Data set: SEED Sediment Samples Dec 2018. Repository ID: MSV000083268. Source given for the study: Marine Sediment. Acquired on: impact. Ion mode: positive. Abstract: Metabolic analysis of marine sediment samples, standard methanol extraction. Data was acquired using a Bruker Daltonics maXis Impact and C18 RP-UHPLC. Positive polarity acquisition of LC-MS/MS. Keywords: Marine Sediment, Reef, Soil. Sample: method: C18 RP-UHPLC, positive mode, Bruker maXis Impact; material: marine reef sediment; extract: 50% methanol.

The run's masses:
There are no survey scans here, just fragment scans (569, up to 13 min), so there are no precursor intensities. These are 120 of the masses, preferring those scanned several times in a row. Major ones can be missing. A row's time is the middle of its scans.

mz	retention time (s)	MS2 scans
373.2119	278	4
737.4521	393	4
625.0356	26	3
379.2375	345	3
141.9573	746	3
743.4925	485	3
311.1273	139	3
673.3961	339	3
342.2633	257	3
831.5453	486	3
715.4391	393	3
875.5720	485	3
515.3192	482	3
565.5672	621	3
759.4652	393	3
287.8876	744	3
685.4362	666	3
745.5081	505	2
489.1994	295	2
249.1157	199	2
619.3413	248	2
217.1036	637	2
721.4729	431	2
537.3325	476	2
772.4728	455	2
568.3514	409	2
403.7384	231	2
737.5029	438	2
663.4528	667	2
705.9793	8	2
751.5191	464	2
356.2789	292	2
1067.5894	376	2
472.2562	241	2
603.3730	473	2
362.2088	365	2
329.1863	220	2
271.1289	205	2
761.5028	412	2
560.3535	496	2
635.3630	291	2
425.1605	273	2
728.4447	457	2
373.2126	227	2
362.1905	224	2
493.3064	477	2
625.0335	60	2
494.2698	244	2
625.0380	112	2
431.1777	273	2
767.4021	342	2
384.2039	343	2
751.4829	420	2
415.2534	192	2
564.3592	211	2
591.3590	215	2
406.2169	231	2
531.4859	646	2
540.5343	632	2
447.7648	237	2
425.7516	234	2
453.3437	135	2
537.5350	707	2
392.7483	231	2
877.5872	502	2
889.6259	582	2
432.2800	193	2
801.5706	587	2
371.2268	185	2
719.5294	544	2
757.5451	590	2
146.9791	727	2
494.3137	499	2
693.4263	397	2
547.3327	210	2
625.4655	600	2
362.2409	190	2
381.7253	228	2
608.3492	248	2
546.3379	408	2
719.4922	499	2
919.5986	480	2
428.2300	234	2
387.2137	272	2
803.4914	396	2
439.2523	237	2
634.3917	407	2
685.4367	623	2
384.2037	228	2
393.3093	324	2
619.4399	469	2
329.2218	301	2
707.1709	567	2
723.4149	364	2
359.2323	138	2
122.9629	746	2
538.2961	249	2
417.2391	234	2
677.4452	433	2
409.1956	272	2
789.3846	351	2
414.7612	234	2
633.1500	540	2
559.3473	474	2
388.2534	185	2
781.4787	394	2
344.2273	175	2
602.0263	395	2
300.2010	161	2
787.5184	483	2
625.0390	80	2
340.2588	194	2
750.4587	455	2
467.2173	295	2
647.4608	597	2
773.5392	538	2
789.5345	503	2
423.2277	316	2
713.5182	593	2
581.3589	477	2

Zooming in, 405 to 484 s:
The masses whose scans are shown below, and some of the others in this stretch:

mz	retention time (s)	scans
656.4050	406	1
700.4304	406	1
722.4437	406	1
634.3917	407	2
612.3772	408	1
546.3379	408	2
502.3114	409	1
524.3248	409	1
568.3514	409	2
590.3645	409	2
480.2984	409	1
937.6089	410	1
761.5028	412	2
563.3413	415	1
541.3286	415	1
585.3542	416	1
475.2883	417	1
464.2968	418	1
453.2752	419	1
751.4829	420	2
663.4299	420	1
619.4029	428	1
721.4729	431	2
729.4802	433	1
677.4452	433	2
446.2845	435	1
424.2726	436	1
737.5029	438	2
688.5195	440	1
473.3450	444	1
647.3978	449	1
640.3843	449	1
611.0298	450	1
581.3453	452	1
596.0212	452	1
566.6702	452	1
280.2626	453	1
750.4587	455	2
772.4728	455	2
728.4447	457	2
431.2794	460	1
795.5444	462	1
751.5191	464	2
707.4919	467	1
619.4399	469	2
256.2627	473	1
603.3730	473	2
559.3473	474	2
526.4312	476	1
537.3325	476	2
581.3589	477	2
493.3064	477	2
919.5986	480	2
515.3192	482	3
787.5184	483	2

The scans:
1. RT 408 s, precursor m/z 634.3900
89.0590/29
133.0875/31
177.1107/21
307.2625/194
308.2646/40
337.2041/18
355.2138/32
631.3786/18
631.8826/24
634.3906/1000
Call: Fragments with one fitting formula: 89.0590 C4H9O2+.

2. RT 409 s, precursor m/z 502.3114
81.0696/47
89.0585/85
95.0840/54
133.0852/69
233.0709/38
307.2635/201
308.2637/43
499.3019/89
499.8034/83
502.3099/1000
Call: Fragments with one fitting formula: 133.0852 C6H13O3+, 89.0585 C4H9O2+, 81.0696 C6H9+. Commonly read as 133.0852 (polyethylene glycol unit), 89.0585 (polyethylene glycol unit), though other structures fit.

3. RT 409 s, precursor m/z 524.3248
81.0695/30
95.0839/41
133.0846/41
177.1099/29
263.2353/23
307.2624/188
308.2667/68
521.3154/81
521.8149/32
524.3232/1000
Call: Fragments with one fitting formula: 133.0846 C6H13O3+, 81.0695 C6H9+. Commonly read as 133.0846 (polyethylene glycol unit), though other structures fit.

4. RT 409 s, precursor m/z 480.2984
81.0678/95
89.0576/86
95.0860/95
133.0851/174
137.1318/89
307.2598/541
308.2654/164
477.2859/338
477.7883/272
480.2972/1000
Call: Fragments with one fitting formula: 137.1318 C10H17+, 133.0851 C6H13O3+. Commonly read as 133.0851 (polyethylene glycol unit), though other structures fit.

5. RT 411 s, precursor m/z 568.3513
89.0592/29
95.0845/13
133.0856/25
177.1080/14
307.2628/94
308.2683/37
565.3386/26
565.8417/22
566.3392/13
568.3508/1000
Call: Fragments with one fitting formula: 95.0845 C7H11+, 89.0592 C4H9O2+. Commonly read as 89.0592 (polyethylene glycol unit), though other structures fit.

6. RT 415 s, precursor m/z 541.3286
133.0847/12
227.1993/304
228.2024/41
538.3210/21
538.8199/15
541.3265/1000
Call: Candidate ion formulas, none certain: C29H50O7P+ 0.28.

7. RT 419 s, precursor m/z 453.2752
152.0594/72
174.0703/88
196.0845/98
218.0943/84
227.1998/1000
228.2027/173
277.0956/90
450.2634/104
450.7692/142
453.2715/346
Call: Ion formula probably C27H37N2O4+. A better scan would help confirm this.

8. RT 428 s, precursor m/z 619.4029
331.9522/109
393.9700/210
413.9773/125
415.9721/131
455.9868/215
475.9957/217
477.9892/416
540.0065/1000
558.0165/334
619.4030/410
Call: Ion formula probably C30H60NaO11+. Some main peaks are unassigned, so the spectrum may be mixed.

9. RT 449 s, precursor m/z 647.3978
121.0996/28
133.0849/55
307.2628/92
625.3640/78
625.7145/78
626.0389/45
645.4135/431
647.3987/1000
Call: Fragments with one fitting formula: 133.0849 C6H13O3+, 121.0996 C9H13+.

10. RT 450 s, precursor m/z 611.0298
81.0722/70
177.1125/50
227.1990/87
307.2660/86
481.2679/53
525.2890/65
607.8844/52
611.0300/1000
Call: Likely inorganic or metal-containing ion. A better scan would help confirm this.

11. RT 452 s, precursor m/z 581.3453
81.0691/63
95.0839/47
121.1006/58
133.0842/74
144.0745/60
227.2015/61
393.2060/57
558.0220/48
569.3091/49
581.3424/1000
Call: Ion formula probably C33H50NaO7+. A better scan would help confirm this.

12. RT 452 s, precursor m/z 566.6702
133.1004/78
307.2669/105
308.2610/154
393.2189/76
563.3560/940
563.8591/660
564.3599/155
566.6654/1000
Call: Likely inorganic or metal-containing ion. A better scan would help confirm this.

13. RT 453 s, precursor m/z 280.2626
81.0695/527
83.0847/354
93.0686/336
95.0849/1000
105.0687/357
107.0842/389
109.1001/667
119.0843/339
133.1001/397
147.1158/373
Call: Tentatively the lipid FA 18:2 amide (C18H33NO, [M+H]+).
Peak assignments: 81.0695: C6H9+; 83.0847: C6H11+; 93.0686: C7H9+; 95.0849: C7H11+; 105.0687: C8H9+; 107.0842: C8H11+; 109.1001: C8H13+; 119.0843: C9H11+; 133.1001: C10H13+; 147.1158: C11H15+

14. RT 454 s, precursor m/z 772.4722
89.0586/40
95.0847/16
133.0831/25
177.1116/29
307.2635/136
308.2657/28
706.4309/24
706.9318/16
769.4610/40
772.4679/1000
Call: Fragments with one fitting formula: 95.0847 C7H11+, 89.0586 C4H9O2+. Commonly read as 89.0586 (polyethylene glycol unit), though other structures fit.

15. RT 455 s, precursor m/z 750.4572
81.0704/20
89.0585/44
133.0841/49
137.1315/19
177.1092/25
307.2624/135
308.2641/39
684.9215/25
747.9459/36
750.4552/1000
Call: Fragments with one fitting formula: 137.1315 C10H17+, 89.0585 C4H9O2+. Commonly read as 89.0585 (polyethylene glycol unit), though other structures fit.

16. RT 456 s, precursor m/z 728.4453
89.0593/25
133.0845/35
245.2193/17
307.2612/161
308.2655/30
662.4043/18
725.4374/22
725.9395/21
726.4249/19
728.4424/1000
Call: Fragments with one fitting formula: 133.0845 C6H13O3+, 89.0593 C4H9O2+. Commonly read as 133.0845 (polyethylene glycol unit), 89.0593 (polyethylene glycol unit), though other structures fit.

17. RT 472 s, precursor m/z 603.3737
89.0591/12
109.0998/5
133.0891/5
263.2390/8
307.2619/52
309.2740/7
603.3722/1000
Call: Fragments with one fitting formula: 109.0998 C8H13+, 89.0591 C4H9O2+. Commonly read as 89.0591 (polyethylene glycol unit), though other structures fit.

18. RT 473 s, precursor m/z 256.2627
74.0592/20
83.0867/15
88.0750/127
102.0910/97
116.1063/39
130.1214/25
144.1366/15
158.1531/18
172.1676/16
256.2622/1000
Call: [M+H]+ of C16H33NO; probably Palmitamide, CCCCCCCCCCCCCCCC(N)=O or a near isomer.
Peak assignments: 74.0592: C3H8NO+; 88.0750: C4H10NO+; 102.0910: C5H12NO+; 116.1063: C6H14NO+; 130.1214: C7H16NO+; 144.1366: C8H18NO+; 158.1531: C9H20NO+ (loss of C7H14); 172.1676: C10H22NO+ (loss of C6H12); 256.2622: precursor

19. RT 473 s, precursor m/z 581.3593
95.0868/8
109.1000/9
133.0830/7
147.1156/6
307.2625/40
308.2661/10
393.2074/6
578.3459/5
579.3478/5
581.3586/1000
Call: Fragments with one fitting formula: 147.1156 C11H15+, 109.1000 C8H13+.

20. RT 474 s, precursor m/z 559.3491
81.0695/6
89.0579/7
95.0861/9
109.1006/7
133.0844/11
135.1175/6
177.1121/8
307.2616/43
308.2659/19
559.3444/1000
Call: Fragments with one fitting formula: 133.0844 C6H13O3+, 109.1006 C8H13+, 81.0695 C6H9+. Commonly read as 133.0844 (polyethylene glycol unit), though other structures fit. Candidate ion formulas, none certain: C30H47N4O6+ 0.22.

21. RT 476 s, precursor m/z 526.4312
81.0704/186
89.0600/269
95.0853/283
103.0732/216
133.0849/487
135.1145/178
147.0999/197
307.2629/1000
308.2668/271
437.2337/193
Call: Fragments with one fitting formula: 133.0849 C6H13O3+, 95.0853 C7H11+. Commonly read as 133.0849 (polyethylene glycol unit), though other structures fit.

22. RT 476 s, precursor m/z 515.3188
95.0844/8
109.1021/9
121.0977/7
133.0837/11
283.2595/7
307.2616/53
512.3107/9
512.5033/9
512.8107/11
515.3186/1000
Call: Fragments with one fitting formula: 95.0844 C7H11+.

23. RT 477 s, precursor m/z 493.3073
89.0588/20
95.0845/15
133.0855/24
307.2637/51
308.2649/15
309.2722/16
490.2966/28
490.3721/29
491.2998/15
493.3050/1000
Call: Fragments with one fitting formula: 95.0845 C7H11+, 89.0588 C4H9O2+. Commonly read as 89.0588 (polyethylene glycol unit), though other structures fit.

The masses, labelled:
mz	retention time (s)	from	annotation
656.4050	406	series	probably a PEG-type polymer or detergent, one of a series 44.026 Da apart in neutral mass
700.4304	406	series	probably a PEG-type polymer or detergent, one of a series 44.026 Da apart in neutral mass
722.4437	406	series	probably a PEG-type polymer or detergent, one of a series 44.026 Da apart in neutral mass
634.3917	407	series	probably a PEG-type polymer or detergent, one of a series 44.026 Da apart in neutral mass
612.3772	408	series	probably a PEG-type polymer or detergent, one of a series 44.026 Da apart in neutral mass
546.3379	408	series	probably a PEG-type polymer or detergent, one of a series 44.026 Da apart in neutral mass
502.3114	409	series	probably a PEG-type polymer or detergent, one of a series 44.026 Da apart in neutral mass
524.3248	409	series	probably a PEG-type polymer or detergent, one of a series 44.026 Da apart in neutral mass
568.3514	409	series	probably a PEG-type polymer or detergent, one of a series 44.026 Da apart in neutral mass
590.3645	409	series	probably a PEG-type polymer or detergent, one of a series 44.026 Da apart in neutral mass
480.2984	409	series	probably a PEG-type polymer or detergent, one of a series 44.026 Da apart in neutral mass
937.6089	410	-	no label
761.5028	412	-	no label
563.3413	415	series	probably a PEG-type polymer or detergent, one of a series 44.026 Da apart in neutral mass
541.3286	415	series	probably a PEG-type polymer or detergent, one of a series 44.026 Da apart in neutral mass
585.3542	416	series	probably a PEG-type polymer or detergent, one of a series 44.026 Da apart in neutral mass
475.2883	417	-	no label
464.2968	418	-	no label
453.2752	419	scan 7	tentatively C27H37N2O4+
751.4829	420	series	probably a PEG-type polymer or detergent, one of a series 44.026 Da apart in neutral mass
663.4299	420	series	probably a PEG-type polymer or detergent, one of a series 44.026 Da apart in neutral mass
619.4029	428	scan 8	tentatively C30H60NaO11+ (the spectrum may be mixed), in a PEG-type series, so probably a contaminant
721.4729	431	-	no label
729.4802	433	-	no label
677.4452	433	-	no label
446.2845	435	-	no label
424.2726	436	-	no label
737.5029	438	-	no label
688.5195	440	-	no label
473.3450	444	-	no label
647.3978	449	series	probably a PEG-type polymer or detergent, one of a series 44.026 Da apart in neutral mass
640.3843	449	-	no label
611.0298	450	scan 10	probably an inorganic or metal-containing ion
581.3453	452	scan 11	tentatively C33H50NaO7+
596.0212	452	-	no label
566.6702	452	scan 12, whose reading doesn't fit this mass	no label
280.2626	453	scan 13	tentatively FA 18:2 amide, C18H33NO [M+H]+
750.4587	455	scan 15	no label
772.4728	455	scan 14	no label
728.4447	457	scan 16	no label
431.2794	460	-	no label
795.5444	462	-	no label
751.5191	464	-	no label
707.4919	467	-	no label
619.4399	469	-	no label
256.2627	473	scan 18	likely Palmitamide or an isomer, C16H33NO [M+H]+, usually a lab contaminant
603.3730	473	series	probably a PEG-type polymer or detergent, one of a series 44.026 Da apart in neutral mass
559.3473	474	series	probably a PEG-type polymer or detergent, one of a series 44.026 Da apart in neutral mass
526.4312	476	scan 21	no label
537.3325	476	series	probably a PEG-type polymer or detergent, one of a series 44.026 Da apart in neutral mass
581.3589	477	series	probably a PEG-type polymer or detergent, one of a series 44.026 Da apart in neutral mass
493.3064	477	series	probably a PEG-type polymer or detergent, one of a series 44.026 Da apart in neutral mass
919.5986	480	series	probably a PEG-type polymer or detergent, one of a series 44.026 Da apart in neutral mass
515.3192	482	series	probably a PEG-type polymer or detergent, one of a series 44.026 Da apart in neutral mass
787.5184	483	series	probably a PEG-type polymer or detergent, one of a series 44.026 Da apart in neutral mass